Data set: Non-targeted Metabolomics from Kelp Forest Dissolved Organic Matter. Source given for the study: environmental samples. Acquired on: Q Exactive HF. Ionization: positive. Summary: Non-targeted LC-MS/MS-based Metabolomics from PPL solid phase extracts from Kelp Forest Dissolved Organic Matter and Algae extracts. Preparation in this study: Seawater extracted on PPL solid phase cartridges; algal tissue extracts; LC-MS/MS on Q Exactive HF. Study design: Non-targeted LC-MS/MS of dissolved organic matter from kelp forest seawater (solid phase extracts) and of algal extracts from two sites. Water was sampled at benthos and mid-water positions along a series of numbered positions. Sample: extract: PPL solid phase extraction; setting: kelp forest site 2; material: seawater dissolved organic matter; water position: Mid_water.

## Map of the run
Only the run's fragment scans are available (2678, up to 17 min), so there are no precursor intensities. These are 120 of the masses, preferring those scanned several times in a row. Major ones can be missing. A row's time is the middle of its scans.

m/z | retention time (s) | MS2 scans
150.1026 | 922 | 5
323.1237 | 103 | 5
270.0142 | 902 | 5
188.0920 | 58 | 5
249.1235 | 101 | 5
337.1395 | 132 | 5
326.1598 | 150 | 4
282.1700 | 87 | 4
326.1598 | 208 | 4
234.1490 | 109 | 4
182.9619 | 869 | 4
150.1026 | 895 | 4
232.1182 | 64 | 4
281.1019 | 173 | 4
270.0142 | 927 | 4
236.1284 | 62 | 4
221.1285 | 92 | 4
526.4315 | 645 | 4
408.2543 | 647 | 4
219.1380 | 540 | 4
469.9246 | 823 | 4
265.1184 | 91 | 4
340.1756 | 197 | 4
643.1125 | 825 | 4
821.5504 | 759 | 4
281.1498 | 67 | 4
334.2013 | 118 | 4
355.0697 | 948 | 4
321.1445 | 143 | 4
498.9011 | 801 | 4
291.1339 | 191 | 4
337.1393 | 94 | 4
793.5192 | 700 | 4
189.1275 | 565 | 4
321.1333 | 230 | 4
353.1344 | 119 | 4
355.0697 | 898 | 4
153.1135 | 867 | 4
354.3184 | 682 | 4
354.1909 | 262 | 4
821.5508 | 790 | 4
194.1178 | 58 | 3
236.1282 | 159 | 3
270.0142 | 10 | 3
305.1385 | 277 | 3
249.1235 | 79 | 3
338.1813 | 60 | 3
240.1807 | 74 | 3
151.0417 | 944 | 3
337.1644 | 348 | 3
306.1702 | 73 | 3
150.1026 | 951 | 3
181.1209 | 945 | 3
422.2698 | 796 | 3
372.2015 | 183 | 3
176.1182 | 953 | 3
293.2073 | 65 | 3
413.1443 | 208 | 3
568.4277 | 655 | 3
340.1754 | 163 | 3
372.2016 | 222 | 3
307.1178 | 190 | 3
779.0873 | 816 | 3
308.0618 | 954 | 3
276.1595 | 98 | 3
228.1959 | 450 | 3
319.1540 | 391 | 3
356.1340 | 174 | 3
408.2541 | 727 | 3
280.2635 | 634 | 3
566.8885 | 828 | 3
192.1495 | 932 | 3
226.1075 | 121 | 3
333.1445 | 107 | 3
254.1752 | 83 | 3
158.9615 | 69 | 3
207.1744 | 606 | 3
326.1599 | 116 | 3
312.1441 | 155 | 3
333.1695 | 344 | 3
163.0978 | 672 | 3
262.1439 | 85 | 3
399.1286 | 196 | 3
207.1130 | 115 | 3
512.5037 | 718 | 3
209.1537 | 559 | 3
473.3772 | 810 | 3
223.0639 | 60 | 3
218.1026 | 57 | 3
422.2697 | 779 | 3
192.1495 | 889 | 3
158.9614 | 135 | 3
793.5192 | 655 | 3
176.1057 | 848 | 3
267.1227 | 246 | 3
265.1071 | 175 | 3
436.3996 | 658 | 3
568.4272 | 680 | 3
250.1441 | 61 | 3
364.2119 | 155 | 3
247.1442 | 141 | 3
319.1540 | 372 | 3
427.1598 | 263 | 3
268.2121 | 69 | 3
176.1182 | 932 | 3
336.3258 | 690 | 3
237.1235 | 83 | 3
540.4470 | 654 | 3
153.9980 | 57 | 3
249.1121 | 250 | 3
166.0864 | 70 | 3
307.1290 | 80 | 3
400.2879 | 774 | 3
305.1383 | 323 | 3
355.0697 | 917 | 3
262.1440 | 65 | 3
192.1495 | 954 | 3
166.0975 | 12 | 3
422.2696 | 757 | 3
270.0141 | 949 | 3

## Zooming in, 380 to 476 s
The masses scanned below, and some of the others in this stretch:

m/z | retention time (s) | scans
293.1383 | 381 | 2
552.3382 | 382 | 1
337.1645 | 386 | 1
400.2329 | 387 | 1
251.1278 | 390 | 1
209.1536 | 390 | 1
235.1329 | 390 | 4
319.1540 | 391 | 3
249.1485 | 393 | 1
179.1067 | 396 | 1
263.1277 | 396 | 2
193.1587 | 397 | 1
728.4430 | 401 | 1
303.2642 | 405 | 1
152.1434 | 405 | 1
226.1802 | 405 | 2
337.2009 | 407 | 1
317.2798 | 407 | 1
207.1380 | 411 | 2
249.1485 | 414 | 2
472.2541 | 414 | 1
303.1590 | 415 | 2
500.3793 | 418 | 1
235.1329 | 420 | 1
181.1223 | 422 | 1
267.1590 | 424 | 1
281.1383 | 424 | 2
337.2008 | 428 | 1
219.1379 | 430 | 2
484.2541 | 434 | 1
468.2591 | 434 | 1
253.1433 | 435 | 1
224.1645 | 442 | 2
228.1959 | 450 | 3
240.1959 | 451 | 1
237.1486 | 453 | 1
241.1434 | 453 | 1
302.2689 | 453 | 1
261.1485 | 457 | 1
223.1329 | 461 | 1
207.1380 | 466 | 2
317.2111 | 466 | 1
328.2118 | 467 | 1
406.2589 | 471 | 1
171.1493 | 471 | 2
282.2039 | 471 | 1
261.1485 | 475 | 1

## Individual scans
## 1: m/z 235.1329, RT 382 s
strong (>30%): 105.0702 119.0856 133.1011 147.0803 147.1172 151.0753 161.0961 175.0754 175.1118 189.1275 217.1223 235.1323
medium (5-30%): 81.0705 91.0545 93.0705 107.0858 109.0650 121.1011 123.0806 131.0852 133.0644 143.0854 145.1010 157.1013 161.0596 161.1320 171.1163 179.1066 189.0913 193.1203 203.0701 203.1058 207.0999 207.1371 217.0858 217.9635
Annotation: The ion is C14H19O3+.
Fragment ions: 235.1323 = C14H19O3+ (precursor); 217.1223 = C14H17O2+ loss of H2O; 189.1275 = C13H17O+ loss of CH2O2; 189.0913 = C12H13O2+ loss of C2H6O; 179.1066 = C11H15O2+ loss of C3H4O; 175.1118 = C12H15O+ loss of C2H4O2; 175.0754 = C11H11O2+ loss of C3H8O; 171.1163 = C13H15+ loss of CH2O2 + H2O; 161.1320 = C12H17+ loss of C2H2O3; 161.0961 = C11H13O+ loss of C3H6O2; 161.0596 = C10H9O2+ loss of C4H10O; 157.1013 = C12H13+ loss of C2H6O3; 151.0753 = C9H11O2+ loss of C5H8O; 147.1172 = C11H15+ loss of C3H4O3; 147.0803 = C10H11O+ loss of C4H8O2; 145.1010 = C11H13+ loss of C3H6O3; 143.0854 = C11H11+ loss of C3H8O3; 133.1011 = C10H13+; 133.0644 = C9H9O+; 131.0852 = C10H11+; 123.0806 = C8H11O+; 121.1011 = C9H13+; 119.0856 = C9H11+; 109.0650 = C7H9O+; 107.0858 = C8H11+; 105.0702 = C8H9+; 93.0705 = C7H9+; 91.0545 = C7H7+; 81.0705 = C6H9+

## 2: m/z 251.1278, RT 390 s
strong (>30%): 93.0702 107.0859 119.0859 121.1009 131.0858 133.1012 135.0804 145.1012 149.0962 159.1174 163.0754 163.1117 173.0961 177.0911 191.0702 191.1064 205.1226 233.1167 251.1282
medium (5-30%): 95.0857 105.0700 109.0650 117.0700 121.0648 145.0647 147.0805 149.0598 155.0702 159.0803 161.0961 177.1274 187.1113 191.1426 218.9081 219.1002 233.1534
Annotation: Likely formula C14H18O4 ([M+H]+, ion C14H19O4+).
Fragment ions: 251.1282 = C14H19O4+ (precursor); 205.1226 = C13H17O2+ loss of CH2O2; 191.1064 = C12H15O2+ loss of C2H4O2; 191.0702 = C11H11O3+ loss of C3H8O; 187.1113 = C13H15O+ loss of CH2O2 + H2O; 177.1274 = C12H17O+ loss of C2H2O3; 177.0911 = C11H13O2+ loss of C3H6O2; 173.0961 = C12H13O+ loss of C2H6O3; 163.1117 = C11H15O+ loss of C3H4O3; 163.0754 = C10H11O2+ loss of C4H8O2; 161.0961 = C11H13O+ loss of C3H6O3; 159.1174 = C12H15+ loss of C2H4O4; 159.0803 = C11H11O+ loss of C3H8O3; 155.0702 = C8H11O3+ loss of C6H8O; 149.0962 = C10H13O+; 149.0598 = C9H9O2+; 147.0805 = C10H11O+; 145.1012 = C11H13+; 145.0647 = C10H9O+; 135.0804 = C9H11O+; 133.1012 = C10H13+; 131.0858 = C10H11+; 121.1009 = C9H13+; 121.0648 = C8H9O+; 119.0859 = C9H11+; 117.0700 = C9H9+; 109.0650 = C7H9O+; 107.0859 = C8H11+; 105.0700 = C8H9+; 95.0857 = C7H11+; 93.0702 = C7H9+

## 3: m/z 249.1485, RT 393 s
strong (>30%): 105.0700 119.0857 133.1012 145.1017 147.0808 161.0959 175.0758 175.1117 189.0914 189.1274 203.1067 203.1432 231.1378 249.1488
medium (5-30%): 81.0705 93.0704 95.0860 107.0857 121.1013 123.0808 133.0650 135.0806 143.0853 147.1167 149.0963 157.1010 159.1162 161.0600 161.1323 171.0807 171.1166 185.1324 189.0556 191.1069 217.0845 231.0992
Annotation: Likely formula C15H20O3 ([M+H]+, ion C15H21O3+).
Fragment ions: 249.1488 = C15H21O3+ (precursor); 231.1378 = C15H19O2+ loss of H2O; 203.1432 = C14H19O+ loss of CH2O2; 203.1067 = C13H15O2+ loss of C2H6O; 191.1069 = C12H15O2+ loss of C3H6O; 189.1274 = C13H17O+ loss of C2H4O2; 189.0914 = C12H13O2+ loss of C3H8O; 185.1324 = C14H17+ loss of CH2O2 + H2O; 175.1117 = C12H15O+ loss of C3H6O2; 175.0758 = C11H11O2+ loss of C4H10O; 171.1166 = C13H15+ loss of C2H6O3; 171.0807 = C12H11O+; 161.1323 = C12H17+ loss of C3H4O3; 161.0959 = C11H13O+ loss of C4H8O2; 161.0600 = C10H9O2+ loss of C5H12O; 159.1162 = C12H15+ loss of C3H6O3; 157.1010 = C12H13+ loss of C3H8O3; 149.0963 = C10H13O+; 147.1167 = C11H15+; 147.0808 = C10H11O+; 145.1017 = C11H13+; 143.0853 = C11H11+; 135.0806 = C9H11O+; 133.1012 = C10H13+; 133.0650 = C9H9O+; 123.0808 = C8H11O+; 121.1013 = C9H13+; 119.0857 = C9H11+; 107.0857 = C8H11+; 105.0700 = C8H9+; 95.0860 = C7H11+; 93.0704 = C7H9+; 81.0705 = C6H9+

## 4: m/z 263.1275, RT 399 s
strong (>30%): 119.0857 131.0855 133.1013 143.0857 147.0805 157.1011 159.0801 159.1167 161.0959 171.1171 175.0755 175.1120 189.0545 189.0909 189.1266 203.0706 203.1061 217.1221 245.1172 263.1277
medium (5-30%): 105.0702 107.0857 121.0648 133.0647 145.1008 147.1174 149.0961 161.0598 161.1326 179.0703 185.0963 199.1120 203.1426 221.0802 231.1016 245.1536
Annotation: The ion is C15H19O4+.
Fragment ions: 263.1277 = C15H19O4+ (precursor); 245.1172 = C15H17O3+ loss of H2O; 231.1016 = C14H15O3+ loss of CH4O; 217.1221 = C14H17O2+ loss of CH2O2; 203.0706 = C12H11O3+ loss of C3H8O; 199.1120 = C14H15O+ loss of CH2O2 + H2O; 189.0909 = C12H13O2+ loss of C3H6O2; 189.0545 = C11H9O3+ loss of C4H10O; 185.0963 = C13H13O+ loss of C2H6O3; 179.0703 = C10H11O3+ loss of C5H8O; 175.1120 = C12H15O+ loss of C3H4O3; 175.0755 = C11H11O2+ loss of C4H8O2; 171.1171 = C13H15+ loss of C2H4O4; 161.1326 = C12H17+; 161.0959 = C11H13O+; 161.0598 = C10H9O2+; 159.1167 = C12H15+; 159.0801 = C11H11O+; 157.1011 = C12H13+; 149.0961 = C10H13O+; 147.1174 = C11H15+; 147.0805 = C10H11O+; 145.1008 = C11H13+; 143.0857 = C11H11+; 133.1013 = C10H13+; 133.0647 = C9H9O+; 131.0855 = C10H11+; 121.0648 = C8H9O+; 119.0857 = C9H11+; 107.0857 = C8H11+; 105.0702 = C8H9+

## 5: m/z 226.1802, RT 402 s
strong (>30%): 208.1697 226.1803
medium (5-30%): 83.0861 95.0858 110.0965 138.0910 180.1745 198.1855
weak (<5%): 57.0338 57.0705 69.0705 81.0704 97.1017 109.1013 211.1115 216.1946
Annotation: Likely formula C13H23NO2 ([M+H]+, ion C13H24NO2+).
Fragment ions: 226.1803 = C13H24NO2+ (precursor); 208.1697 = C13H22NO+ loss of H2O; 198.1855 = C12H24NO+ loss of CO; 180.1745 = C12H22N+ loss of CH2O2; 138.0910 = C8H12NO+ loss of C5H12O; 110.0965 = C7H12N+; 109.1013 = C8H13+; 97.1017 = C7H13+; 95.0858 = C7H11+; 83.0861 = C6H11+; 81.0704 = C6H9+; 69.0705 = C5H9+; 57.0705 = C4H9+

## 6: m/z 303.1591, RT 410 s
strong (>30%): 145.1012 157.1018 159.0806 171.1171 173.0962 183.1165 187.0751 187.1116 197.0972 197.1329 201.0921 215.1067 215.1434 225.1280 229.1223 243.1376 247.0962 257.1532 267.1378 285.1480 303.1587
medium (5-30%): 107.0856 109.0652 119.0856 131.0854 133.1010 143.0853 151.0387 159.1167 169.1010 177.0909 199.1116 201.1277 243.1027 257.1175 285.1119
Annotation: The ion is C18H23O4+.
Fragment ions: 303.1587 = C18H23O4+ (precursor); 267.1378 = C18H19O2+ loss of 2 H2O; 257.1175 = C16H17O3+ loss of C2H6O; 247.0962 = C14H15O4+ loss of C4H8; 243.1376 = C16H19O2+ loss of C2H4O2; 243.1027 = C15H15O3+ loss of C3H8O; 229.1223 = C15H17O2+ loss of C3H6O2; 225.1280 = C16H17O+ loss of C2H6O3; 215.1434 = C15H19O+ loss of C3H4O3; 215.1067 = C14H15O2+ loss of C4H8O2; 201.1277 = C14H17O+; 201.0921 = C13H13O2+; 199.1116 = C14H15O+; 197.1329 = C15H17+; 197.0972 = C14H13O+; 187.1116 = C13H15O+; 187.0751 = C12H11O2+; 183.1165 = C14H15+; 177.0909 = C11H13O2+; 173.0962 = C12H13O+; 171.1171 = C13H15+; 169.1010 = C13H13+; 159.1167 = C12H15+; 159.0806 = C11H11O+; 157.1018 = C12H13+; 151.0387 = C8H7O3+; 145.1012 = C11H13+; 143.0853 = C11H11+; 133.1010 = C10H13+; 131.0854 = C10H11+; 119.0856 = C9H11+; 109.0652 = C7H9O+; 107.0856 = C8H11+

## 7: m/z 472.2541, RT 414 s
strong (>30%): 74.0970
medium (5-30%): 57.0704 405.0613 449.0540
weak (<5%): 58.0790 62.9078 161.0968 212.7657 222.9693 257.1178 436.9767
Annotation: By mass alone: 74.0970 C4H12N+, 57.0704 C4H9+. Candidate ion formulas, none certain: C23H38NO9+, score 0.56.

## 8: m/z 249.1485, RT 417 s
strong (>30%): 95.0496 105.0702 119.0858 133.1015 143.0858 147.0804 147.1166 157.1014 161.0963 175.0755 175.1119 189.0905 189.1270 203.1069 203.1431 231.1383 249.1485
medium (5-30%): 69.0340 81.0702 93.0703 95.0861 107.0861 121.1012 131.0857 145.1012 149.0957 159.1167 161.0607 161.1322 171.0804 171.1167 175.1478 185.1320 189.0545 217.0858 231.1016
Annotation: Likely formula C15H20O3 ([M+H]+, ion C15H21O3+).
Fragment ions: 249.1485 = C15H21O3+ (precursor); 231.1383 = C15H19O2+ loss of H2O; 203.1431 = C14H19O+ loss of CH2O2; 203.1069 = C13H15O2+ loss of C2H6O; 189.1270 = C13H17O+ loss of C2H4O2; 189.0905 = C12H13O2+ loss of C3H8O; 185.1320 = C14H17+ loss of CH2O2 + H2O; 175.1478 = C13H19+ loss of C2H2O3; 175.1119 = C12H15O+ loss of C3H6O2; 175.0755 = C11H11O2+ loss of C4H10O; 171.1167 = C13H15+ loss of C2H6O3; 171.0804 = C12H11O+; 161.1322 = C12H17+ loss of C3H4O3; 161.0963 = C11H13O+ loss of C4H8O2; 161.0607 = C10H9O2+ loss of C5H12O; 159.1167 = C12H15+ loss of C3H6O3; 157.1014 = C12H13+ loss of C3H8O3; 149.0957 = C10H13O+; 147.1166 = C11H15+; 147.0804 = C10H11O+; 145.1012 = C11H13+; 143.0858 = C11H11+; 133.1015 = C10H13+; 131.0857 = C10H11+; 121.1012 = C9H13+; 119.0858 = C9H11+; 107.0861 = C8H11+; 105.0702 = C8H9+; 95.0861 = C7H11+; 95.0496 = C6H7O+; 93.0703 = C7H9+; 81.0702 = C6H9+; 69.0340 = C4H5O+

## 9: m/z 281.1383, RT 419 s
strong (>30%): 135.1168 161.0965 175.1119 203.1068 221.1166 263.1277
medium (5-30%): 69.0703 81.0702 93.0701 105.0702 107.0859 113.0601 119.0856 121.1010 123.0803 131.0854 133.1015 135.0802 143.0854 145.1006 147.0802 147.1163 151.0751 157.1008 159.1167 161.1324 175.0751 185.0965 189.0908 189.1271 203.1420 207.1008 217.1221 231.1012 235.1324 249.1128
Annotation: The ion is C15H21O5+.
Fragment ions: 263.1277 = C15H19O4+ loss of H2O; 249.1128 = C14H17O4+ loss of CH4O; 231.1012 = C14H15O3+; 217.1221 = C14H17O2+ loss of CH2O2 + H2O; 203.1068 = C13H15O2+ loss of C2H6O3; 189.1271 = C13H17O+ loss of C2H4O4; 189.0908 = C12H13O2+ loss of C3H8O3; 185.0965 = C13H13O+; 175.1119 = C12H15O+; 175.0751 = C11H11O2+; 161.1324 = C12H17+; 161.0965 = C11H13O+; 159.1167 = C12H15+; 157.1008 = C12H13+; 151.0751 = C9H11O2+; 147.1163 = C11H15+; 147.0802 = C10H11O+; 145.1006 = C11H13+; 143.0854 = C11H11+; 135.1168 = C10H15+; 135.0802 = C9H11O+; 133.1015 = C10H13+; 131.0854 = C10H11+; 123.0803 = C8H11O+; 121.1010 = C9H13+; 119.0856 = C9H11+; 113.0601 = C6H9O2+; 107.0859 = C8H11+; 105.0702 = C8H9+; 93.0701 = C7H9+; 81.0702 = C6H9+; 69.0703 = C5H9+

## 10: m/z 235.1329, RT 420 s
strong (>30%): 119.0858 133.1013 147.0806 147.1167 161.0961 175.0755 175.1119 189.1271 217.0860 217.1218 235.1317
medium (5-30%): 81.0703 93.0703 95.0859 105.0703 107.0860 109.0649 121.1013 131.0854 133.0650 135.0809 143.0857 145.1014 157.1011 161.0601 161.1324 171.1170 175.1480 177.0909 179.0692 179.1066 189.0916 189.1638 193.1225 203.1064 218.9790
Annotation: Losses from the precursor: H2O to 217.1218, CH2O2 to 189.1271, C2H4O2 to 175.1119, C2H2O3 to 161.1324. By mass alone: 171.1170 C13H15+, 161.1324 C12H17+, 161.0961 C11H13O+, 157.1011 C12H13+, 147.1167 C11H15+, 145.1014 C11H13+, 143.0857 C11H11+, 135.0809 C9H11O+, 133.1013 C10H13+, 131.0854 C10H11+, 121.1013 C9H13+, 119.0858 C9H11+, 109.0649 C7H9O+, 107.0860 C8H11+, 105.0703 C8H9+, 95.0859 C7H11+, 93.0703 C7H9+, 81.0703 C6H9+.

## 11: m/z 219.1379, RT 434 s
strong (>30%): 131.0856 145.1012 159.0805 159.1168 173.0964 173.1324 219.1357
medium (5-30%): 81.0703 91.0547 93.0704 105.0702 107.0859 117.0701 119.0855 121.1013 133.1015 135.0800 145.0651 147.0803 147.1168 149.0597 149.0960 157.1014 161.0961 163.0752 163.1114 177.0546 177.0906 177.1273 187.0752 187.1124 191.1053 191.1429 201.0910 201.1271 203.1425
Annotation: Losses from the precursor: C3H6 to 177.0906, CH2O2 to 173.1324, C2H6O to 173.0964, C2H4O2 to 159.1168. Candidate ion formulas, none certain: C14H19O2+, score 0.93. Assuming C14H19O2+: fragment formulas: 201.1271 C14H17O+, 191.1429 C13H19O+, 187.1124 C13H15O+, 177.1273 C12H17O+, 177.0906 C11H13O2+, 173.1324 C13H17+, 173.0964 C12H13O+, 163.1114 C11H15O+, 163.0752 C10H11O2+, 161.0961 C11H13O+, 159.1168 C12H15+, 159.0805 C11H11O+, 157.1014 C12H13+, 149.0960 C10H13O+, 149.0597 C9H9O2+, 147.1168 C11H15+, 147.0803 C10H11O+, 145.1012 C11H13+, 145.0651 C10H9O+, 135.0800 C9H11O+, 133.1015 C10H13+, 131.0856 C10H11+, 121.1013 C9H13+, 119.0855 C9H11+, 117.0701 C9H9+, 107.0859 C8H11+, 105.0702 C8H9+, 93.0704 C7H9+, 91.0547 C7H7+, 81.0703 C6H9+.

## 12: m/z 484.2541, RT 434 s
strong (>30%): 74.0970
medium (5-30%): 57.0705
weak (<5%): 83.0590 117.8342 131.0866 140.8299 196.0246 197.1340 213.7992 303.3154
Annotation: By mass alone: 74.0970 C4H12N+, 57.0705 C4H9+.

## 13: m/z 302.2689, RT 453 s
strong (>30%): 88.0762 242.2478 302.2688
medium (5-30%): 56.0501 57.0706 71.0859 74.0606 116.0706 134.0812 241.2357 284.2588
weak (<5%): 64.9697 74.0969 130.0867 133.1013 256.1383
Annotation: The ion is C17H36NO3+.
Fragment ions: 302.2688 = C17H36NO3+ (precursor); 284.2588 = C17H34NO2+ loss of H2O; 242.2478 = C15H32NO+ loss of C2H4O2; 134.0812 = C5H12NO3+; 116.0706 = C5H10NO2+; 88.0762 = C4H10NO+; 74.0969 = C4H12N+; 74.0606 = C3H8NO+; 71.0859 = C5H11+; 57.0706 = C4H9+; 56.0501 = C3H6N+

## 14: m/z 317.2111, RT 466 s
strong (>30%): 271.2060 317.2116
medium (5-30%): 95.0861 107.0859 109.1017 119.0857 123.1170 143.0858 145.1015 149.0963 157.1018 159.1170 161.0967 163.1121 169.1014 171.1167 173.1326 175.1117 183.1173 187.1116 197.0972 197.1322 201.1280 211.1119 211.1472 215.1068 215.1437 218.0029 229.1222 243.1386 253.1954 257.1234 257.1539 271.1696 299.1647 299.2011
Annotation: The ion is C20H29O3+.
Chance of each structure: CC(C)C1(O)C=C2C(=O)CC3C(C)(C(=O)O)CCCC3(C)C2CC1 as [M+H-H2O]+, p=6%; CC(C)C1=CC23CCC4C(C)(C)CCCC4(C2=CC1=O)C(O)O3 as [M+H]+, p=4%; CC(C)c1ccc2c(c1)C(O)CC1C(C)(C(=O)O)CCCC21C as [M+H]+, p=4%; CC(C)C1=CCC2C(=CCC3C(C)(C(=O)O)CCCC23C)C1=O as [M+H]+, p=4%; 12-hydroxy-kaura-9(11),16-dien-18-oic acid, C=C1CC23CCC4C(C)(C(=O)O)CCCC4(C)C2=CC(O)C1C3 as [M+H]+, p=3%; none of these, p=79%
Fragment ions: 317.2116 = C20H29O3+ (precursor); 299.2011 = C20H27O2+ loss of H2O; 271.2060 = C19H27O+ loss of CH2O2; 271.1696 = C18H23O2+ loss of C2H6O; 257.1539 = C17H21O2+ loss of C3H8O; 253.1954 = C19H25+ loss of CH2O2 + H2O; 243.1386 = C16H19O2+ loss of C4H10O; 229.1222 = C15H17O2+ loss of C5H12O; 215.1437 = C15H19O+; 215.1068 = C14H15O2+; 201.1280 = C14H17O+; 197.1322 = C15H17+; 187.1116 = C13H15O+; 183.1173 = C14H15+; 175.1117 = C12H15O+; 173.1326 = C13H17+; 171.1167 = C13H15+; 169.1014 = C13H13+; 163.1121 = C11H15O+; 161.0967 = C11H13O+; 159.1170 = C12H15+; 157.1018 = C12H13+; 149.0963 = C10H13O+; 145.1015 = C11H13+; 143.0858 = C11H11+; 123.1170 = C9H15+; 119.0857 = C9H11+; 109.1017 = C8H13+; 107.0859 = C8H11+; 95.0861 = C7H11+

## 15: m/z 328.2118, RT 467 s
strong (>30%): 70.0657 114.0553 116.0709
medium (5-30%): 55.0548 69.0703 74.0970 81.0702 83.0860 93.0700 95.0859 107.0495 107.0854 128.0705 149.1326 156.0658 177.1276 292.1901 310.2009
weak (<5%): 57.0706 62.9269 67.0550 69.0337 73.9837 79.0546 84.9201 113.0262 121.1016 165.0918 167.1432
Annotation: The ion is C17H30NO5+. Class: Carboxylic acids and derivatives.
Fragment ions: 177.1276 = C12H17O+; 156.0658 = C7H10NO3+; 149.1326 = C11H17+; 128.0705 = C6H10NO2+; 116.0709 = C5H10NO2+; 114.0553 = C5H8NO2+; 107.0854 = C8H11+; 107.0495 = C7H7O+; 95.0859 = C7H11+; 93.0700 = C7H9+; 83.0860 = C6H11+; 81.0702 = C6H9+; 74.0970 = C4H12N+; 70.0657 = C4H8N+; 69.0703 = C5H9+; 67.0550 = C5H7+; 57.0706 = C4H9+; 55.0548 = C4H7+

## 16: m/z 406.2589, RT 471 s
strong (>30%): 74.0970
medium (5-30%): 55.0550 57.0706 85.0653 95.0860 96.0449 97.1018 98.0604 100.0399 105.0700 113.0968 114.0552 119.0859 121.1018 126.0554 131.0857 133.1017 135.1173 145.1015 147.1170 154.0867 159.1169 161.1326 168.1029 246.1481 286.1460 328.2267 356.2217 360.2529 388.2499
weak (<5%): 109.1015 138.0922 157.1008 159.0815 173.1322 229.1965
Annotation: The ion is C23H36NO5+.
Fragment ions: 388.2499 = C23H34NO4+ loss of H2O; 229.1965 = C17H25+; 173.1322 = C13H17+; 168.1029 = C9H14NO2+; 161.1326 = C12H17+; 159.1169 = C12H15+; 159.0815 = C11H11O+; 157.1008 = C12H13+; 154.0867 = C8H12NO2+; 147.1170 = C11H15+; 145.1015 = C11H13+; 138.0922 = C8H12NO+; 135.1173 = C10H15+; 133.1017 = C10H13+; 131.0857 = C10H11+; 126.0554 = C6H8NO2+; 121.1018 = C9H13+; 119.0859 = C9H11+; 114.0552 = C5H8NO2+; 113.0968 = C7H13O+; 109.1015 = C8H13+; 105.0700 = C8H9+; 100.0399 = C4H6NO2+; 98.0604 = C5H8NO+; 97.1018 = C7H13+; 96.0449 = C5H6NO+; 95.0860 = C7H11+; 85.0653 = C5H9O+; 74.0970 = C4H12N+; 57.0706 = C4H9+; 55.0550 = C4H7+

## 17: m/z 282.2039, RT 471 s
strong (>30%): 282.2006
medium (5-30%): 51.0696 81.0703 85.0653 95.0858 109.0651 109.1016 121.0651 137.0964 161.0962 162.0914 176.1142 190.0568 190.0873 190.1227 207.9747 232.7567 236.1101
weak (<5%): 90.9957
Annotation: By mass alone: 85.0653 C5H9O+, 81.0703 C6H9+.

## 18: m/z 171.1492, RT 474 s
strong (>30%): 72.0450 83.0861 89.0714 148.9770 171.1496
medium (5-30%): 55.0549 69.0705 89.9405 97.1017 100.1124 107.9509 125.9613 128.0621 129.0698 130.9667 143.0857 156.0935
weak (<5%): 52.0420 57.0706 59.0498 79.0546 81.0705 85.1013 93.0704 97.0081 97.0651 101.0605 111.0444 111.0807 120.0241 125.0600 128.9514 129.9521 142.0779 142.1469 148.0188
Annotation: Tentatively 3-Cyclohexyl-1,1-dimethylurea, CN(C)C(=O)NC1CCCCC1 (C9H18N2O, [M+H]+).
Chance of each structure for C9H18N2O [M+H]+: 3-Cyclohexyl-1,1-dimethylurea, CN(C)C(=O)NC1CCCCC1, p=53%; none of these, p=47%
Fragment ions: 171.1496 = C9H19N2O+ (precursor); 100.1124 = C6H14N+ loss of C3H5NO; 97.1017 = C7H13+ loss of C2H6N2O; 97.0651 = C6H9O+ loss of C3H10N2; 89.0714 = C3H9N2O+ loss of C6H10; 83.0861 = C6H11+ loss of C3H8N2O; 81.0705 = C6H9+ loss of C3H10N2O; 72.0450 = C3H6NO+ loss of C6H13N; 69.0705 = C5H9+; 55.0549 = C4H7+

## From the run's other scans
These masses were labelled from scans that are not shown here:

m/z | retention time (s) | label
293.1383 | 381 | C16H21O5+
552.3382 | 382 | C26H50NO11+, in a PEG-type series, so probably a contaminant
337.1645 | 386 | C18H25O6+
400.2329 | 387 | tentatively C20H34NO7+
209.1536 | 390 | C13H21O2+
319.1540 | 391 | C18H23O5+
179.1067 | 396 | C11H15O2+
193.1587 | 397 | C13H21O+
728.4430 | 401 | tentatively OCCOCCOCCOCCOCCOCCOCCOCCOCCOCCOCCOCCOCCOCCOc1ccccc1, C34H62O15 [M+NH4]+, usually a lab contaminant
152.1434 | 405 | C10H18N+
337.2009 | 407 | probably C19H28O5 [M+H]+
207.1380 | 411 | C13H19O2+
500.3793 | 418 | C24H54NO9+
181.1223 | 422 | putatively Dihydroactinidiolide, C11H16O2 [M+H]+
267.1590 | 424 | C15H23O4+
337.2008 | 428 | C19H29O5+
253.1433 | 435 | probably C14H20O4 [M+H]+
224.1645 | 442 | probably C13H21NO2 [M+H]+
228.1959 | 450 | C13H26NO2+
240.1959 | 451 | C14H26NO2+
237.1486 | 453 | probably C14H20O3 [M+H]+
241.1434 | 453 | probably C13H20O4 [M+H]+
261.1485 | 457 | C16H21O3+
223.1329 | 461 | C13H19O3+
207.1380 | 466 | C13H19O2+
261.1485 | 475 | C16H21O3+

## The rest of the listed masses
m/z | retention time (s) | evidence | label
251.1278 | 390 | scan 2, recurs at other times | probably C14H18O4 [M+H]+ (perhaps background, or a peak's tail)
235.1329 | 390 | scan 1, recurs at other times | C14H19O3+ (perhaps background, or a peak's tail)
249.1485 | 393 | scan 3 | probably C15H20O3 [M+H]+
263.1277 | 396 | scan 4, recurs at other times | C15H19O4+ (perhaps background, or a peak's tail)
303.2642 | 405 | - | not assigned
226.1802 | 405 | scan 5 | probably C13H23NO2 [M+H]+
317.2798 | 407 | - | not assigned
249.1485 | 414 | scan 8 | probably C15H20O3 [M+H]+
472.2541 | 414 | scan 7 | not assigned
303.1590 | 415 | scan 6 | C18H23O4+
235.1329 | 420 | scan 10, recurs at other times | not assigned (perhaps background, or a peak's tail)
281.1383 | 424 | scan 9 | C15H21O5+
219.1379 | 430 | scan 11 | not assigned
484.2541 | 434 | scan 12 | not assigned
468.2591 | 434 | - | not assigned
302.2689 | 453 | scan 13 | C17H36NO3+
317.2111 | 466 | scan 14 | C20H29O3+
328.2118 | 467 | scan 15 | C17H30NO5+
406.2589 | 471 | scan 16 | C23H36NO5+
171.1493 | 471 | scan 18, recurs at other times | tentatively 3-Cyclohexyl-1,1-dimethylurea, C9H18N2O [M+H]+ (perhaps background, or a peak's tail)
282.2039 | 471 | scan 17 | not assigned